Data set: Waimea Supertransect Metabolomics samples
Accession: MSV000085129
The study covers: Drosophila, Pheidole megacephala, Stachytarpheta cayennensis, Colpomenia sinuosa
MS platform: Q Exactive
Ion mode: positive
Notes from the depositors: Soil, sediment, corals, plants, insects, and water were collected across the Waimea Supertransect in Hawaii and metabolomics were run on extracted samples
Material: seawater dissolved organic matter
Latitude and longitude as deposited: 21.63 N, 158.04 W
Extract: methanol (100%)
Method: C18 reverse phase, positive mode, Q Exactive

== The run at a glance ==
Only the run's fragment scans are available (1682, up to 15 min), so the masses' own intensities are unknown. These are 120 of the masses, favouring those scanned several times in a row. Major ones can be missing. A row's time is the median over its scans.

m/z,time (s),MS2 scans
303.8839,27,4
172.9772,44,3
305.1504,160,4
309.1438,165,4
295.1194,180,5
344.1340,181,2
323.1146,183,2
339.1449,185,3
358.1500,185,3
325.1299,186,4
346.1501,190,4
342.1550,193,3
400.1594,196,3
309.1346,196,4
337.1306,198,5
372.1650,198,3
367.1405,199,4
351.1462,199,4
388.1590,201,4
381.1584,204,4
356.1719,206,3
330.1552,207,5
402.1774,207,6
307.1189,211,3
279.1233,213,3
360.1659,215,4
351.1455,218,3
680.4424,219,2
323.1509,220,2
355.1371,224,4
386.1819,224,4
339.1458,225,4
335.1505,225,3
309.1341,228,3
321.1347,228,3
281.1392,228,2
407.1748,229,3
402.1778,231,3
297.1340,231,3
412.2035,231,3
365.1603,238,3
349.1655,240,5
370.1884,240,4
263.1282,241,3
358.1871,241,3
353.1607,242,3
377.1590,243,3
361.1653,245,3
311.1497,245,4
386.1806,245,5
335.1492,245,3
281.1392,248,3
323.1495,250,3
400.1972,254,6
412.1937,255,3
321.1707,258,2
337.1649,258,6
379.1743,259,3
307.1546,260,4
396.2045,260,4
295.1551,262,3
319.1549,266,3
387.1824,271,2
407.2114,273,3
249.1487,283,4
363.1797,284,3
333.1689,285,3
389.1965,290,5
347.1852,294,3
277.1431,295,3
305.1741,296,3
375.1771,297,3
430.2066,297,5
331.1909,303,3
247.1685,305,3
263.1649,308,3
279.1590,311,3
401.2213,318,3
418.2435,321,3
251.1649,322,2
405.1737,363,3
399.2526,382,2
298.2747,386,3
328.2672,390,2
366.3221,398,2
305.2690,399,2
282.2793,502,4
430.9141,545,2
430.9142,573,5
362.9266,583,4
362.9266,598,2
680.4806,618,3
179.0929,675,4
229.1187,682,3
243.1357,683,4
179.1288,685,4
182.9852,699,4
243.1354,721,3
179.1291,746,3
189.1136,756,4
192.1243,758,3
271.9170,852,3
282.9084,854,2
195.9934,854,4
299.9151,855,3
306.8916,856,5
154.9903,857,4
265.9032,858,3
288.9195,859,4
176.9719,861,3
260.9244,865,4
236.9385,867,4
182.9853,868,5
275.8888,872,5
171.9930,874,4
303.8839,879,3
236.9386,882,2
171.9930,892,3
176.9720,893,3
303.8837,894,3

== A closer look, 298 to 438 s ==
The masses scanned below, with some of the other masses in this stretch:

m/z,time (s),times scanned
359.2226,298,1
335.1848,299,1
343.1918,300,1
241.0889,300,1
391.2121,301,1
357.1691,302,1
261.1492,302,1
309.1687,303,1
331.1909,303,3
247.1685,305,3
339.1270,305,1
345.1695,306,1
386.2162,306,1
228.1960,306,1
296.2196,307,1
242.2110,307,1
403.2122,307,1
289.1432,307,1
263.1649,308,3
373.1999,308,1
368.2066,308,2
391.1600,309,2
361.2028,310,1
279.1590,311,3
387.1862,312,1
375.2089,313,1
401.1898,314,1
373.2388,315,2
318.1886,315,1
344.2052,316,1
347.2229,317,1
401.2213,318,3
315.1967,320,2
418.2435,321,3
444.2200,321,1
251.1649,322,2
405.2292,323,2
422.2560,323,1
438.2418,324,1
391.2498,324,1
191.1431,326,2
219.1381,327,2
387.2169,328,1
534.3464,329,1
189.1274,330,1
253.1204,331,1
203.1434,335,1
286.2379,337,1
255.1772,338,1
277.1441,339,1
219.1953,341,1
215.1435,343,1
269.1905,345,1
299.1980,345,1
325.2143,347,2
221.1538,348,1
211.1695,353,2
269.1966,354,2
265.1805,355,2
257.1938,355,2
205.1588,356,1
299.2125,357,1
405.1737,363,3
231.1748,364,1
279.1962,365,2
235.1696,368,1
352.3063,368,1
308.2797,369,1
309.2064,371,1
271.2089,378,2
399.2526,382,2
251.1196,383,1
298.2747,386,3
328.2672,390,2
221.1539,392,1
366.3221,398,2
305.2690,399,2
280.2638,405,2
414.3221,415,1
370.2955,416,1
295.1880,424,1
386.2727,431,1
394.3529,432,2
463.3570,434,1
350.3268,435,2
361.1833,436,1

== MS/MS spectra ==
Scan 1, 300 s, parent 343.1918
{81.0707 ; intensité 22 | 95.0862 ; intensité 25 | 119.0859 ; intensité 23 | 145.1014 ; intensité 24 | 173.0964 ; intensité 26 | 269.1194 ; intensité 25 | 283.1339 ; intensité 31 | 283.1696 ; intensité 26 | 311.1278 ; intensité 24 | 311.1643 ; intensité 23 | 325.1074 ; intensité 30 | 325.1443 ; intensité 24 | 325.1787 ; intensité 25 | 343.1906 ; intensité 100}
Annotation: Ion formula probably C21H27O4+. Possibly formed in the source.
Peak formulas, by exact mass: 343.1906 = C21H27O4+ precursor; 311.1643 = C20H23O3+ (CH4O lost); 283.1696 = C19H23O2+ (C2H4O2 lost); 283.1339 = C18H19O3+ (C3H8O lost); 269.1194 = C17H17O3+ (C4H10O lost); 173.0964 = C12H13O+; 145.1014 = C11H13+; 119.0859 = C9H11+; 95.0862 = C7H11+; 81.0707 = C6H9+

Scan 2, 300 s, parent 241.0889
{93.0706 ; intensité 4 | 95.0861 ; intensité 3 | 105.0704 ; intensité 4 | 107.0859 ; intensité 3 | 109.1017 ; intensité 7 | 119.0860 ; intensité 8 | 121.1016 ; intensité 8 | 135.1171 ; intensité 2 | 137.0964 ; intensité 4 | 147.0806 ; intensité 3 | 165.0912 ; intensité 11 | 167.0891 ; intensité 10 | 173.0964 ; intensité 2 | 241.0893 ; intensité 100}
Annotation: Level 4: C12H17O3S+.
Peak formulas, by exact mass: 241.0893 = C12H17O3S+ precursor; 173.0964 = C12H13O+; 167.0891 = C10H15S+ (C2H2O3 lost); 165.0912 = C10H13O2+ (C2H4OS lost); 147.0806 = C10H11O+ (C2H6O2S lost); 137.0964 = C9H13O+; 135.1171 = C10H15+; 121.1016 = C9H13+; 119.0860 = C9H11+; 109.1017 = C8H13+; 107.0859 = C8H11+; 105.0704 = C8H9+; 95.0861 = C7H11+; 93.0706 = C7H9+

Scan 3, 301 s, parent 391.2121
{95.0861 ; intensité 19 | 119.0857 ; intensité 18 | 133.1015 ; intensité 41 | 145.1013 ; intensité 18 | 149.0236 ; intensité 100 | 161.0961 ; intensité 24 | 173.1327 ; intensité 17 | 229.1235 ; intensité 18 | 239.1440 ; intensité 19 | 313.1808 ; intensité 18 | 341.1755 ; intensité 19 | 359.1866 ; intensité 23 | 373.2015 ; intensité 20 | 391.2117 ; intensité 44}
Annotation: [M+H]+ of C22H30O6; best candidate, uncertain: Neoquassin, COC1=CC(C)C2CC3OC(O)CC4C(C)=C(OC)C(=O)C(C2(C)C1=O)C34C.
Peak formulas, by exact mass: 391.2117 = C22H31O6+ precursor; 373.2015 = C22H29O5+ (H2O lost); 359.1866 = C21H27O5+ (CH4O lost); 341.1755 = C21H25O4+; 313.1808 = C20H25O3+ (C2H6O3 lost); 239.1440 = C17H19O+; 229.1235 = C15H17O2+; 173.1327 = C13H17+; 161.0961 = C11H13O+; 149.0236 = C8H5O3+; 145.1013 = C11H13+; 133.1015 = C10H13+; 119.0857 = C9H11+; 95.0861 = C7H11+
Ranked candidates for C22H30O6 [M+H]+: Neoquassin, COC1=CC(C)C2CC3OC(O)CC4C(C)=C(OC)C(=O)C(C2(C)C1=O)C34C, p=0.53; not listed, p=0.47

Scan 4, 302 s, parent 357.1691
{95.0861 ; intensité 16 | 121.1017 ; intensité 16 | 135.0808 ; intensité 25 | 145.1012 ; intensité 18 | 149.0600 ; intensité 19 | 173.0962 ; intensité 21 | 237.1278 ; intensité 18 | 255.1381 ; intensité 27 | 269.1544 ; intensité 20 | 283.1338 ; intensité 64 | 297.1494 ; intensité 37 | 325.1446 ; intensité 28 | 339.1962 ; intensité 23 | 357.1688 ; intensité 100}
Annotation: The ion is C21H25O5+. Possibly formed in the source.
Peak formulas, by exact mass: 357.1688 = C21H25O5+ precursor; 325.1446 = C20H21O4+ (CH4O lost); 297.1494 = C19H21O3+ (C2H4O2 lost); 283.1338 = C18H19O3+ (C3H6O2 lost); 269.1544 = C18H21O2+ (C3H4O3 lost); 255.1381 = C17H19O2+; 237.1278 = C17H17O+; 173.0962 = C12H13O+; 149.0600 = C9H9O2+; 145.1012 = C11H13+; 135.0808 = C9H11O+; 121.1017 = C9H13+; 95.0861 = C7H11+

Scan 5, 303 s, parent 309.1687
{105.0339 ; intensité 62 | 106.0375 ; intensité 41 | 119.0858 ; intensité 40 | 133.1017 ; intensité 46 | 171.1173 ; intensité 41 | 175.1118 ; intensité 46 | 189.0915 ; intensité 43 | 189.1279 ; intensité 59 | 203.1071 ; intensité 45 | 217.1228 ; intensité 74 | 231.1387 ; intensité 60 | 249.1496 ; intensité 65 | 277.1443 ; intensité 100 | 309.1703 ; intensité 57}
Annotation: Ion formula probably C17H25O5+.
Peak formulas, by exact mass: 309.1703 = C17H25O5+ precursor; 277.1443 = C16H21O4+ (CH4O lost); 249.1496 = C15H21O3+ (C2H4O2 lost); 231.1387 = C15H19O2+ (C2H6O3 lost); 217.1228 = C14H17O2+ (C3H8O3 lost); 203.1071 = C13H15O2+; 189.1279 = C13H17O+; 189.0915 = C12H13O2+; 175.1118 = C12H15O+; 171.1173 = C13H15+; 133.1017 = C10H13+; 119.0858 = C9H11+; 105.0339 = C7H5O+

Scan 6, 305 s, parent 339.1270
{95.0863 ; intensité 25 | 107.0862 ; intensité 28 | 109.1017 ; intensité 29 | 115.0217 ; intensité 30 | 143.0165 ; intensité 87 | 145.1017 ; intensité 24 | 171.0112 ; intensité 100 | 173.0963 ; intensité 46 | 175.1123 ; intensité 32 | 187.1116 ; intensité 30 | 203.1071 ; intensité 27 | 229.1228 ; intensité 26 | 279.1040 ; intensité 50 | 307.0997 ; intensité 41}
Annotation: Small ions: 145.1017 C11H13+, 109.1017 C8H13+, 107.0862 C8H11+, 95.0863 C7H11+. No confident formula. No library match.

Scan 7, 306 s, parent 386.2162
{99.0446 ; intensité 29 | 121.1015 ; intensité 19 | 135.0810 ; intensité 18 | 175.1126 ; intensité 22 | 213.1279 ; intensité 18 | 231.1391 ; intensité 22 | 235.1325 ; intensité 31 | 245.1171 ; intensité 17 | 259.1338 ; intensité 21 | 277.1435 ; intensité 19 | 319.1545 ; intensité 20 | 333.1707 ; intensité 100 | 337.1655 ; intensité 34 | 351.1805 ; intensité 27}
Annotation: Ion C19H32NO7+, likely [M+NH4]+ of C19H28O7; structure open.
Peak formulas, by exact mass: 351.1805 = C19H27O6+ (H2O + NH3 lost); 337.1655 = C18H25O6+; 333.1707 = C19H25O5+ (2 H2O + NH3 lost); 319.1545 = C18H23O5+; 277.1435 = C16H21O4+; 259.1338 = C16H19O3+; 235.1325 = C14H19O3+; 175.1126 = C12H15O+; 135.0810 = C9H11O+; 121.1015 = C9H13+; 99.0446 = C5H7O2+

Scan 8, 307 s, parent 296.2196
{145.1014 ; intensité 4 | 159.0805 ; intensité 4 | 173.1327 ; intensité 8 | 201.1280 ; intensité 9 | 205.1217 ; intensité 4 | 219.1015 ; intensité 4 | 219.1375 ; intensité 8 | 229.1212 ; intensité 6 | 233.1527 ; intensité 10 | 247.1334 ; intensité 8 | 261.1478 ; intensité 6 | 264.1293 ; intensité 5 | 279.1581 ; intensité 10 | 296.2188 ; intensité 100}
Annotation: No confident formula. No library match.

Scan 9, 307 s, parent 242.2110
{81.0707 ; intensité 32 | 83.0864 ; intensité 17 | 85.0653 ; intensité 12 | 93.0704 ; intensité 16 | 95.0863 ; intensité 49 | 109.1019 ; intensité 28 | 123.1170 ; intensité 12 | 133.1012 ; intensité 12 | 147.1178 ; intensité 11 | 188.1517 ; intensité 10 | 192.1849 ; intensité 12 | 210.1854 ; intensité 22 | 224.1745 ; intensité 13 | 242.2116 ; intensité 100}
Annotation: Ion C14H28NO2+, likely [M+H]+ of C14H27NO2; structure open.
Peak formulas, by exact mass: 242.2116 = C14H28NO2+ precursor; 210.1854 = C13H24NO+ (CH4O lost); 147.1178 = C11H15+; 133.1012 = C10H13+; 123.1170 = C9H15+; 109.1019 = C8H13+; 95.0863 = C7H11+; 93.0704 = C7H9+; 85.0653 = C5H9O+; 83.0864 = C6H11+; 81.0707 = C6H9+
Ranked candidates for C14H27NO2 [M+H]+: methyl (Z)-13-aminotridec-8-enoate, COC(=O)CCCCCCC=CCCCCN, p=0.42; not listed, p=0.58

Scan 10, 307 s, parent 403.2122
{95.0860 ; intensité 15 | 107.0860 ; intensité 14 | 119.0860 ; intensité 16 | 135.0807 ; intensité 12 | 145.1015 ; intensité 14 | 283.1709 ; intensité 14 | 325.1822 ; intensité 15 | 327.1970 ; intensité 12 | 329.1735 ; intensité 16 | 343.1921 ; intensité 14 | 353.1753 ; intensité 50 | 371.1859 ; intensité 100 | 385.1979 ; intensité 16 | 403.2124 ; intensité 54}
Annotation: The ion is C23H31O6+.
Peak formulas, by exact mass: 403.2124 = C23H31O6+ precursor; 371.1859 = C22H27O5+ (CH4O lost); 353.1753 = C22H25O4+; 343.1921 = C21H27O4+ (C2H4O2 lost); 327.1970 = C21H27O3+ (C2H4O3 lost); 325.1822 = C21H25O3+ (C2H6O3 lost); 283.1709 = C19H23O2+; 145.1015 = C11H13+; 135.0807 = C9H11O+; 119.0860 = C9H11+; 107.0860 = C8H11+; 95.0860 = C7H11+

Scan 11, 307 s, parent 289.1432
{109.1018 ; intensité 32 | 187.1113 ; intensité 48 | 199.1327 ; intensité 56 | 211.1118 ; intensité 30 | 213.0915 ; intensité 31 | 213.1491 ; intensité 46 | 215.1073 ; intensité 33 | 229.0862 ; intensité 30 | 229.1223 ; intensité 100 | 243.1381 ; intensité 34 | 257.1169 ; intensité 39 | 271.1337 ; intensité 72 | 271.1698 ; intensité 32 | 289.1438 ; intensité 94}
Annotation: The ion is C17H21O4+.
Peak formulas, by exact mass: 289.1438 = C17H21O4+ precursor; 271.1337 = C17H19O3+ (H2O lost); 257.1169 = C16H17O3+ (CH4O lost); 243.1381 = C16H19O2+ (CH2O2 lost); 229.1223 = C15H17O2+ (C2H4O2 lost); 229.0862 = C14H13O3+ (C3H8O lost); 215.1073 = C14H15O2+ (C3H6O2 lost); 213.0915 = C14H13O2+ (C3H8O2 lost); 211.1118 = C15H15O+ (C2H6O3 lost); 109.1018 = C8H13+

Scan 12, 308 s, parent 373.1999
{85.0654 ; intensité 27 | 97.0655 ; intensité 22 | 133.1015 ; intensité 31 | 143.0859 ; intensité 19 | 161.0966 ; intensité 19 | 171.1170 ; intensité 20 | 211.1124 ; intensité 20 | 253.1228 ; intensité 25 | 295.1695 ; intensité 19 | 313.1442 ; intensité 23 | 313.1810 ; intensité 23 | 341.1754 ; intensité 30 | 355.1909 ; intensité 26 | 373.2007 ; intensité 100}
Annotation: Ion formula probably C22H29O5+.
Peak formulas, by exact mass: 373.2007 = C22H29O5+ precursor; 355.1909 = C22H27O4+ (H2O lost); 341.1754 = C21H25O4+ (CH4O lost); 313.1810 = C20H25O3+ (C2H4O2 lost); 313.1442 = C19H21O4+ (C3H8O lost); 295.1695 = C20H23O2+ (C2H6O3 lost); 253.1228 = C17H17O2+; 211.1124 = C15H15O+; 171.1170 = C13H15+; 161.0966 = C11H13O+; 143.0859 = C11H11+; 133.1015 = C10H13+; 97.0655 = C6H9O+; 85.0654 = C5H9O+

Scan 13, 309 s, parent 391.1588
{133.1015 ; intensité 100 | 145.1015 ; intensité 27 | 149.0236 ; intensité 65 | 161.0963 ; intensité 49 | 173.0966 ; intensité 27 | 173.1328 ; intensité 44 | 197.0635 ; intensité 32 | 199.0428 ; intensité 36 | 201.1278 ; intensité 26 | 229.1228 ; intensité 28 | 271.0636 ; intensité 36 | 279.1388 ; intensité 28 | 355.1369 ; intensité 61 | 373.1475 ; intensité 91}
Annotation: Ranked ion formulas (unconfirmed): C21H27O5S+, score 0.53. Under C21H27O5S+: fragment formulas: 373.1475 C21H25O4S+, 355.1369 C21H23O3S+, 279.1388 C19H19O2+, 271.0636 C12H15O5S+, 229.1228 C15H17O2+, 201.1278 C14H17O+, 199.0428 C9H11O3S+, 197.0635 C10H13O2S+, 173.1328 C13H17+, 173.0966 C12H13O+, 161.0963 C11H13O+, 149.0236 C8H5O3+, 145.1015 C11H13+, 133.1015 C10H13+. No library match.

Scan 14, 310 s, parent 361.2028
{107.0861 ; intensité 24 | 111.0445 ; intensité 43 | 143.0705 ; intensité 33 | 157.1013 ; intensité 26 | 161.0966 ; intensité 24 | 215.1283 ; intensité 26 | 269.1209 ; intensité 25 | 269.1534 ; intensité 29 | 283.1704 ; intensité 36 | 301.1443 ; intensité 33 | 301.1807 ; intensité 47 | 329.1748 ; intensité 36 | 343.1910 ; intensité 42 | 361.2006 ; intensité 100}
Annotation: Ion C21H29O5+, likely [M+H]+ of C21H28O5; structure open.
Peak formulas, by exact mass: 361.2006 = C21H29O5+ precursor; 343.1910 = C21H27O4+ (H2O lost); 329.1748 = C20H25O4+ (CH4O lost); 301.1807 = C19H25O3+ (C2H4O2 lost); 301.1443 = C18H21O4+ (C3H8O lost); 283.1704 = C19H23O2+ (C2H6O3 lost); 269.1534 = C18H21O2+ (C3H8O3 lost); 215.1283 = C11H19O4+; 161.0966 = C11H13O+; 157.1013 = C12H13+; 143.0705 = C7H11O3+; 111.0445 = C6H7O2+; 107.0861 = C8H11+
Ranked candidates for C21H28O5 [M+H]+: Cortisone, CC12CCC(=O)C=C1CCC1C2C(=O)CC2(C)C1CCC2(O)C(=O)CO, p=0.25; not listed, p=0.75

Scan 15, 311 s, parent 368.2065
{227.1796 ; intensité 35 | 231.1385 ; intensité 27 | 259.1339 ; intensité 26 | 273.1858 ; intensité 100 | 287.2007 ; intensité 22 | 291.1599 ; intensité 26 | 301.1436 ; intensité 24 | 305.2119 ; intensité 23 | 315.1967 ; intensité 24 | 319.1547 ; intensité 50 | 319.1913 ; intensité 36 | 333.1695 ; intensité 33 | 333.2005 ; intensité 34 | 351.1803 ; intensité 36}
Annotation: Ion C19H30NO6+, likely [M+NH4]+ of C19H26O6; structure open.
Peak formulas, by exact mass: 351.1803 = C19H27O6+ (NH3 lost); 333.1695 = C19H25O5+ (H2O + NH3 lost); 319.1547 = C18H23O5+; 301.1436 = C18H21O4+; 291.1599 = C17H23O4+ (C2H7NO2 lost); 273.1858 = C18H25O2+ (CH5NO4 lost); 259.1339 = C16H19O3+; 231.1385 = C15H19O2+; 227.1796 = C17H23+

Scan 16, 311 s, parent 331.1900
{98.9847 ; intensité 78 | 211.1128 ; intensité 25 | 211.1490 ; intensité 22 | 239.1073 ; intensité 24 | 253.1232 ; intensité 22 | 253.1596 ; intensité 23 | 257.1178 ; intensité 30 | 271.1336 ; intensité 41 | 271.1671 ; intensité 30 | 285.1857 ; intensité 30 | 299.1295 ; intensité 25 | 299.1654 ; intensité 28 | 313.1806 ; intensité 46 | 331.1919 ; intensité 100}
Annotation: The ion is C20H27O4+.
Peak formulas, by exact mass: 331.1919 = C20H27O4+ precursor; 313.1806 = C20H25O3+ (H2O lost); 299.1654 = C19H23O3+ (CH4O lost); 285.1857 = C19H25O2+ (CH2O2 lost); 271.1336 = C17H19O3+ (C3H8O lost); 257.1178 = C16H17O3+ (C4H10O lost); 253.1596 = C18H21O+ (C2H6O3 lost); 253.1232 = C17H17O2+; 211.1490 = C16H19+; 211.1128 = C15H15O+

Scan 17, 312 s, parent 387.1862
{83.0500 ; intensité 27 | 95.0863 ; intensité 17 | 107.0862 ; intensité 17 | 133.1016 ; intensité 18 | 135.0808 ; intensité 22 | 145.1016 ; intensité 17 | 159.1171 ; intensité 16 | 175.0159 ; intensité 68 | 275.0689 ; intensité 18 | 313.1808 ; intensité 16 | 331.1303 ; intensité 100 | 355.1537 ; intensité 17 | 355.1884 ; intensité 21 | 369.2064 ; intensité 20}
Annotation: Small ions: 159.1171 C12H15+, 145.1016 C11H13+, 133.1016 C10H13+, 107.0862 C8H11+, 95.0863 C7H11+, 83.0500 C5H7O+. No confident formula. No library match.

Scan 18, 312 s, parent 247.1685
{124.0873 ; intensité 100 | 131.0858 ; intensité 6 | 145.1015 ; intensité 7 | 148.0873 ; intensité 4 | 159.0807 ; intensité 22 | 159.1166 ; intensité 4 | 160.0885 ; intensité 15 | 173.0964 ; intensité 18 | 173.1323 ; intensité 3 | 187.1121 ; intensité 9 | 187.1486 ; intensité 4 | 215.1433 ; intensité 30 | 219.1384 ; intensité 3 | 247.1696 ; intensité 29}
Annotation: The ion is C16H23O2+.

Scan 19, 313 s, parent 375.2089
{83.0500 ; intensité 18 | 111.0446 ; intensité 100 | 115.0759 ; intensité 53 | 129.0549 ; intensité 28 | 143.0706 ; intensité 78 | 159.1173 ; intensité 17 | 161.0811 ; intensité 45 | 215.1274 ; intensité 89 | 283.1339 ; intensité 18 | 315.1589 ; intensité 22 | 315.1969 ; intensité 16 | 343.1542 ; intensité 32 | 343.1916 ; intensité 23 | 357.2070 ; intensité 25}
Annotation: Small ions: 159.1173 C12H15+, 83.0500 C5H7O+. No confident formula. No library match.

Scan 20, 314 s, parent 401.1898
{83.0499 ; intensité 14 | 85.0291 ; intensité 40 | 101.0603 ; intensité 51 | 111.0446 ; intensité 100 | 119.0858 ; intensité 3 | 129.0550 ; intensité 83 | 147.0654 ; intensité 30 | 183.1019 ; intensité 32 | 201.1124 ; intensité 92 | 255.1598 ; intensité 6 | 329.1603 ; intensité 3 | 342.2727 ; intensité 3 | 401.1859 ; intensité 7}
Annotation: Small ions: 101.0603 C5H9O2+, 85.0291 C4H5O2+, 83.0499 C5H7O+. No confident formula. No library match.

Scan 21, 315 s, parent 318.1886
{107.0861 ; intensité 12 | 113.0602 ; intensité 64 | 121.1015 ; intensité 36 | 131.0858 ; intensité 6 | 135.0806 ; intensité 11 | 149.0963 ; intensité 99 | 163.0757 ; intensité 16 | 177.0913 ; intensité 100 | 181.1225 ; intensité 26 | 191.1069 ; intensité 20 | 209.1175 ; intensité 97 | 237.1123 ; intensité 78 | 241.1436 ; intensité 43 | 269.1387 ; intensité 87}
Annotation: Small ions: 131.0858 C10H11+, 121.1015 C9H13+, 107.0861 C8H11+. No confident formula. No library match.

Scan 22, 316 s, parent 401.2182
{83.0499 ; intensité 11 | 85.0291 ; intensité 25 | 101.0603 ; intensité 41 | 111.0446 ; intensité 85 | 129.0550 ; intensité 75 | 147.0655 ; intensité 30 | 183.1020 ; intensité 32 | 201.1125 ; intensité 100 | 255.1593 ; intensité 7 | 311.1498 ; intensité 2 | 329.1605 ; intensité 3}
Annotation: The ion is C20H33O8+.
Peak formulas, by exact mass: 255.1593 = C14H23O4+; 201.1125 = C10H17O4+; 183.1020 = C10H15O3+; 147.0655 = C6H11O4+; 129.0550 = C6H9O3+; 111.0446 = C6H7O2+; 101.0603 = C5H9O2+; 85.0291 = C4H5O2+; 83.0499 = C5H7O+

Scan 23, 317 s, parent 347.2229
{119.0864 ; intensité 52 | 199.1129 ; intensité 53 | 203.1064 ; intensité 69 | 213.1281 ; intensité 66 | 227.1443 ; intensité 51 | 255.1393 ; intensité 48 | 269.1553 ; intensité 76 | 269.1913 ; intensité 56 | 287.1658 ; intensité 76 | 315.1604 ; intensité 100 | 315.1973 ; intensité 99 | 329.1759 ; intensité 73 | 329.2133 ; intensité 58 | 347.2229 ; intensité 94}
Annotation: The ion is C21H31O4+.
Peak formulas, by exact mass: 347.2229 = C21H31O4+ precursor; 329.2133 = C21H29O3+ (H2O lost); 315.1973 = C20H27O3+ (CH4O lost); 287.1658 = C18H23O3+ (C3H8O lost); 269.1913 = C19H25O+ (C2H6O3 lost); 269.1553 = C18H21O2+; 227.1443 = C16H19O+; 213.1281 = C15H17O+; 203.1064 = C13H15O2+; 199.1129 = C14H15O+; 119.0864 = C9H11+

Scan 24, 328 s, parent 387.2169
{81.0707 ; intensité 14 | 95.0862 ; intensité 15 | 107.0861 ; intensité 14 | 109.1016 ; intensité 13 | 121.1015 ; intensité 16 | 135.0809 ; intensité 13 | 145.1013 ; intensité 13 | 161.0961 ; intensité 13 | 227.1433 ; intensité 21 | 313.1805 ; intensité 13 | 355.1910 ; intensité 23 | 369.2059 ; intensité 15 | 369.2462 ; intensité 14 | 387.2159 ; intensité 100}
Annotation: The ion is C23H31O5+.
Peak formulas, by exact mass: 387.2159 = C23H31O5+ precursor; 369.2059 = C23H29O4+ (H2O lost); 355.1910 = C22H27O4+ (CH4O lost); 313.1805 = C20H25O3+ (C3H6O2 lost); 227.1433 = C16H19O+; 161.0961 = C11H13O+; 145.1013 = C11H13+; 135.0809 = C9H11O+; 121.1015 = C9H13+; 109.1016 = C8H13+; 107.0861 = C8H11+; 95.0862 = C7H11+; 81.0707 = C6H9+

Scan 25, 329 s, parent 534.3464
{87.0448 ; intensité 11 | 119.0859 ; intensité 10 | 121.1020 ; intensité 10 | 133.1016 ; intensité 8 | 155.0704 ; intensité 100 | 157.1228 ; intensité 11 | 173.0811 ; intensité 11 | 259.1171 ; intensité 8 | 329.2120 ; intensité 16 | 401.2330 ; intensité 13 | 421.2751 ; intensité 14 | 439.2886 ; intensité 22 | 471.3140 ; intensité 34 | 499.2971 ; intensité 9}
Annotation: Ion C30H48NO7+, likely [M+NH4]+ of C30H44O7; structure open. A better scan would help confirm this.
Peak formulas, by exact mass: 471.3140 = C29H43O5+ (CH5NO2 lost); 439.2886 = C28H39O4+; 421.2751 = C28H37O3+; 401.2330 = C24H33O5+; 329.2120 = C21H29O3+; 173.0811 = C8H13O4+; 157.1228 = C9H17O2+; 155.0704 = C8H11O3+; 133.1016 = C10H13+; 121.1020 = C9H13+; 119.0859 = C9H11+; 87.0448 = C4H7O2+

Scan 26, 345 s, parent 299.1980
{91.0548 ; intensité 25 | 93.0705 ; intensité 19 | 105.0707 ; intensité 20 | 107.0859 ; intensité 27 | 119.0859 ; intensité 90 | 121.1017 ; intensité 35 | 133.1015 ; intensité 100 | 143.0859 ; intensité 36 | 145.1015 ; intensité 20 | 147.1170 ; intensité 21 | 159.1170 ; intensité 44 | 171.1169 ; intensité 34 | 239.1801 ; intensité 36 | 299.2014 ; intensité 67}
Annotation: Ion formula probably C18H28NaO2+.
Peak formulas, by exact mass: 299.2014 = C18H28NaO2+ precursor; 239.1801 = C18H23+; 171.1169 = C13H15+; 159.1170 = C12H15+; 147.1170 = C11H15+; 145.1015 = C11H13+; 143.0859 = C11H11+; 133.1015 = C10H13+; 121.1017 = C9H13+; 119.0859 = C9H11+; 107.0859 = C8H11+; 105.0707 = C8H9+; 93.0705 = C7H9+; 91.0548 = C7H7+

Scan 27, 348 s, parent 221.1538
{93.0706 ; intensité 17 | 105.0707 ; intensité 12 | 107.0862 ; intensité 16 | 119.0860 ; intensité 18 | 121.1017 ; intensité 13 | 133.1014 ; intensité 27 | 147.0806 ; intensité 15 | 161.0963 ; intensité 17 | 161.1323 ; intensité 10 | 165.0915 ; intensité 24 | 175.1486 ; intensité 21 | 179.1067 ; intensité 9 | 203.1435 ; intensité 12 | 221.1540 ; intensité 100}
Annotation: Level 3: related to the [M+H-2H2O]+ ion of 5-hydroxyculmorin, CC1(C)C(O)CCC2(C)C3C(O)CC2(C)C(O)C31, with +O -CH2 (+1.9793 Da). That gives C14H21O2+. The scaffold is a hypothesis.
Peak formulas, by exact mass: 221.1540 = C14H21O2+ precursor; 203.1435 = C14H19O+ (H2O lost); 179.1067 = C11H15O2+ (C3H6 lost); 175.1486 = C13H19+ (CH2O2 lost); 165.0915 = C10H13O2+ (C4H8 lost); 161.1323 = C12H17+ (C2H4O2 lost); 161.0963 = C11H13O+ (C3H8O lost); 147.0806 = C10H11O+ (C4H10O lost); 133.1014 = C10H13+ (C4H8O2 lost); 121.1017 = C9H13+; 119.0860 = C9H11+; 107.0862 = C8H11+; 105.0707 = C8H9+; 93.0706 = C7H9+

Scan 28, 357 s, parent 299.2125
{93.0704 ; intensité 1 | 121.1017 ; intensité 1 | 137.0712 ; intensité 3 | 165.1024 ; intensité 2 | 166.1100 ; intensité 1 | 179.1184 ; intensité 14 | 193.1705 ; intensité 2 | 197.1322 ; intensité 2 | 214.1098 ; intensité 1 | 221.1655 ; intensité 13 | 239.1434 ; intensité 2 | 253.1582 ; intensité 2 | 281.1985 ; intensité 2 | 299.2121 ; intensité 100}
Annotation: Ion C19H27N2O+, likely [M+H]+ of C19H26N2O; structure open.
Peak formulas, by exact mass: 299.2121 = C19H27N2O+ precursor; 239.1434 = C17H19O+ (C2H8N2 lost); 221.1655 = C13H21N2O+ (C6H6 lost); 197.1322 = C15H17+; 193.1705 = C12H21N2+; 179.1184 = C10H15N2O+; 165.1024 = C9H13N2O+; 137.0712 = C7H9N2O+; 121.1017 = C9H13+; 93.0704 = C7H9+

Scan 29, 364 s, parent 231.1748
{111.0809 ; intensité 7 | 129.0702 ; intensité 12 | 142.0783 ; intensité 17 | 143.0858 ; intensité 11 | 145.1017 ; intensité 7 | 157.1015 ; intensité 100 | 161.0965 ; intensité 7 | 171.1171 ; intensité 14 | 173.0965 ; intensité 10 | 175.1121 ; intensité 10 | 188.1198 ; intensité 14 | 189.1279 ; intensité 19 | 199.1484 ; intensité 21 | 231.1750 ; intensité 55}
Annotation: The ion is C16H23O+.
Peak formulas, by exact mass: 231.1750 = C16H23O+ precursor; 199.1484 = C15H19+ (CH4O lost); 189.1279 = C13H17O+ (C3H6 lost); 188.1198 = C13H16O+•; 175.1121 = C12H15O+ (C4H8 lost); 173.0965 = C12H13O+ (C4H10 lost); 171.1171 = C13H15+ (C3H8O lost); 161.0965 = C11H13O+ (C5H10 lost); 157.1015 = C12H13+ (C4H10O lost); 145.1017 = C11H13+ (C5H10O lost); 143.0858 = C11H11+ (C5H12O lost); 142.0783 = C11H10+•; 129.0702 = C10H9+; 111.0809 = C7H11O+

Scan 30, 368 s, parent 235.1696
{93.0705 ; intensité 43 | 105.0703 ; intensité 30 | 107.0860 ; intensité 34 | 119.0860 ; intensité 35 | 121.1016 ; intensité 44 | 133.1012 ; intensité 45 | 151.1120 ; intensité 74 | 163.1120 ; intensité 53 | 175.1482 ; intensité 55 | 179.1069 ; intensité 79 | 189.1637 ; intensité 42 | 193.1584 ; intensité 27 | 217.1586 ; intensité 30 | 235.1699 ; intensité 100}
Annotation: The ion is C15H23O2+.
Peak formulas, by exact mass: 235.1699 = C15H23O2+ precursor; 217.1586 = C15H21O+ (H2O lost); 193.1584 = C13H21O+ (C2H2O lost); 189.1637 = C14H21+ (CH2O2 lost); 179.1069 = C11H15O2+ (C4H8 lost); 175.1482 = C13H19+ (C2H4O2 lost); 163.1120 = C11H15O+ (C4H8O lost); 151.1120 = C10H15O+ (C5H8O lost); 133.1012 = C10H13+; 121.1016 = C9H13+; 119.0860 = C9H11+; 107.0860 = C8H11+; 105.0703 = C8H9+; 93.0705 = C7H9+

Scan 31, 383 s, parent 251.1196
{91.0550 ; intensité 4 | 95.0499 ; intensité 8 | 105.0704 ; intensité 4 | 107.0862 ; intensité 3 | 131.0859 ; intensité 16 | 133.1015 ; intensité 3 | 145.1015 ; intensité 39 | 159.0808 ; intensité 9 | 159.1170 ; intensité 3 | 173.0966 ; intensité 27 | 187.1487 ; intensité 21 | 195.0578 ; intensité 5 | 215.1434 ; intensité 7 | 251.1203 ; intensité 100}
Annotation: Ion formula probably C15H20ClO+.
Peak formulas, by exact mass: 251.1203 = C15H20ClO+ precursor; 215.1434 = C15H19O+ (HCl lost); 195.0578 = C11H12ClO+ (C4H8 lost); 187.1487 = C14H19+ (CHClO lost); 173.0966 = C12H13O+ (C3H7Cl lost); 159.1170 = C12H15+ (C3H5ClO lost); 159.0808 = C11H11O+ (C4H9Cl lost); 145.1015 = C11H13+; 133.1015 = C10H13+; 131.0859 = C10H11+; 107.0862 = C8H11+; 105.0704 = C8H9+; 95.0499 = C6H7O+; 91.0550 = C7H7+

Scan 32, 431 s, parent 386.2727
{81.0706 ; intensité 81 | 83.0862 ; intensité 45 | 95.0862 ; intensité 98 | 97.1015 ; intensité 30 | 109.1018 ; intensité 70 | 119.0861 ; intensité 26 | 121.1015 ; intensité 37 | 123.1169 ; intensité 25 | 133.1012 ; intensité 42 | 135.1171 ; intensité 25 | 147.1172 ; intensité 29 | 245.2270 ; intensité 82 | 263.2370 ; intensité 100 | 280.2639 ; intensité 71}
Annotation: Best formula C21H39NO3S as [M+H]+; not identified further.
Peak formulas, by exact mass: 280.2639 = C18H34NO+; 263.2370 = C18H31O+; 245.2270 = C18H29+; 147.1172 = C11H15+; 135.1171 = C10H15+; 133.1012 = C10H13+; 123.1169 = C9H15+; 121.1015 = C9H13+; 119.0861 = C9H11+; 109.1018 = C8H13+; 97.1015 = C7H13+; 95.0862 = C7H11+; 83.0862 = C6H11+; 81.0706 = C6H9+

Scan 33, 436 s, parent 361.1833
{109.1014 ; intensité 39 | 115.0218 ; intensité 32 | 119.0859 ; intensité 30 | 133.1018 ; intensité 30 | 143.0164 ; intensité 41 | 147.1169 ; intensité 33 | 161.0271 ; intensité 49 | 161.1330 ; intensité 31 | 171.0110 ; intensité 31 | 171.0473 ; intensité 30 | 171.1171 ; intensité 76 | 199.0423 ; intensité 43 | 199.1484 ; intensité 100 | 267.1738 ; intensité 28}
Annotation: Ion formula probably C21H29O3S+.
Peak formulas, by exact mass: 199.1484 = C15H19+; 199.0423 = C9H11O3S+; 171.1171 = C13H15+; 171.0473 = C8H11O2S+; 171.0110 = C7H7O3S+; 161.1330 = C12H17+; 161.0271 = C6H9O3S+; 147.1169 = C11H15+; 143.0164 = C6H7O2S+; 133.1018 = C10H13+; 119.0859 = C9H11+; 115.0218 = C5H7OS+; 109.1014 = C8H13+

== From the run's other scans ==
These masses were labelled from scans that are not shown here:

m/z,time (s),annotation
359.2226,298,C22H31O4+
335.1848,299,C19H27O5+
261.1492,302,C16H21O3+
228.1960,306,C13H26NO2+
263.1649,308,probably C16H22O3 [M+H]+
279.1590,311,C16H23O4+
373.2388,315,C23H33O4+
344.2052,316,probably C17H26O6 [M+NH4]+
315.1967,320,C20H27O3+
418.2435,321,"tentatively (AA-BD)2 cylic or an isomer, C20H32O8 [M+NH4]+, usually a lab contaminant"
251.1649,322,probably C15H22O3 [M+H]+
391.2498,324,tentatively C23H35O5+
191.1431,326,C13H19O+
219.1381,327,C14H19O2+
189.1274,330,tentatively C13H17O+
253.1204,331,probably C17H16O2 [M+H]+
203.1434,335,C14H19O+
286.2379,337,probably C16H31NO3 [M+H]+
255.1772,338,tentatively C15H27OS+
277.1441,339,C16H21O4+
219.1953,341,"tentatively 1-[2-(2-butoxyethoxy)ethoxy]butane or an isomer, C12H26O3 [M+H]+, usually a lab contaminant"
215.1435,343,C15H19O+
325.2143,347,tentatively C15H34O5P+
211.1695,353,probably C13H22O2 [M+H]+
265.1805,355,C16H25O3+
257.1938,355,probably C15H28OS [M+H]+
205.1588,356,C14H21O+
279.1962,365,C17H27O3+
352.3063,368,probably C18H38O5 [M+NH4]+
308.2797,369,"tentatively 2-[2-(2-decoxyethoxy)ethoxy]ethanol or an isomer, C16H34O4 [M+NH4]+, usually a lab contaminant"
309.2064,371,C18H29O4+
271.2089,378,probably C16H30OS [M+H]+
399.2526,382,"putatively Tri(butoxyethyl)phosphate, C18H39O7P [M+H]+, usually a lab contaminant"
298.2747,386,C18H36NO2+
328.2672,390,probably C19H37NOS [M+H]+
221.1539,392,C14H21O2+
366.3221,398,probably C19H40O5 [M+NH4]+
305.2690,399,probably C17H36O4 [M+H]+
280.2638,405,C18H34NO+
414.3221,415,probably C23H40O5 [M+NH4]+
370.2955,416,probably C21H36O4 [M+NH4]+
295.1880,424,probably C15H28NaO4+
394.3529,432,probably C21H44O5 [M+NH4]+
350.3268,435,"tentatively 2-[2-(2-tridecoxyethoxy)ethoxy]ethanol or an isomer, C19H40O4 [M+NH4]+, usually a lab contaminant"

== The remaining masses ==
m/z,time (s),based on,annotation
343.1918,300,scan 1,tentatively C21H27O4+
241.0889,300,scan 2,C12H17O3S+
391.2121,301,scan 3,"tentatively Neoquassin, C22H30O6 [M+H]+"
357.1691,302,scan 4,probably C21H25O5+
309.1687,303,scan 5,tentatively C17H25O5+
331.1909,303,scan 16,C20H27O4+
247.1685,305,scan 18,probably C16H23O2+
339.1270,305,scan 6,not assigned
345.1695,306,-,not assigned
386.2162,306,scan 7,probably C19H28O7 [M+NH4]+
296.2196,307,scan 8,not assigned
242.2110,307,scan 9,probably C14H27NO2 [M+H]+
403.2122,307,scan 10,C23H31O6+
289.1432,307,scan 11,C17H21O4+
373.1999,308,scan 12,tentatively C22H29O5+
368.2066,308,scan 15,probably C19H26O6 [M+NH4]+
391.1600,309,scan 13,not assigned
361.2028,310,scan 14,probably C21H28O5 [M+H]+
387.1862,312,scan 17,not assigned
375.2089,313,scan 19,not assigned
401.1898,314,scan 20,not assigned
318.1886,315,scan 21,not assigned
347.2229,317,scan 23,C21H31O4+
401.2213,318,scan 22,C20H33O8+
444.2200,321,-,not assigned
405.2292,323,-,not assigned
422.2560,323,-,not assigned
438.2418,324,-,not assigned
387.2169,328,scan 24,C23H31O5+
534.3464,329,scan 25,probably C30H44O7 [M+NH4]+
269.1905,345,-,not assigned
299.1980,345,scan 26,tentatively C18H28NaO2+
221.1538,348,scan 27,C14H21O2+
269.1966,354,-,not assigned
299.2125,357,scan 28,probably C19H26N2O [M+H]+
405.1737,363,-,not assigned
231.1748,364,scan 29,C16H23O+
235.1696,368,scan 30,C15H23O2+
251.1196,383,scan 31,tentatively C15H20ClO+
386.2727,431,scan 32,probably C21H39NO3S [M+H]+
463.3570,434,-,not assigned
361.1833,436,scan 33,tentatively C21H29O3S+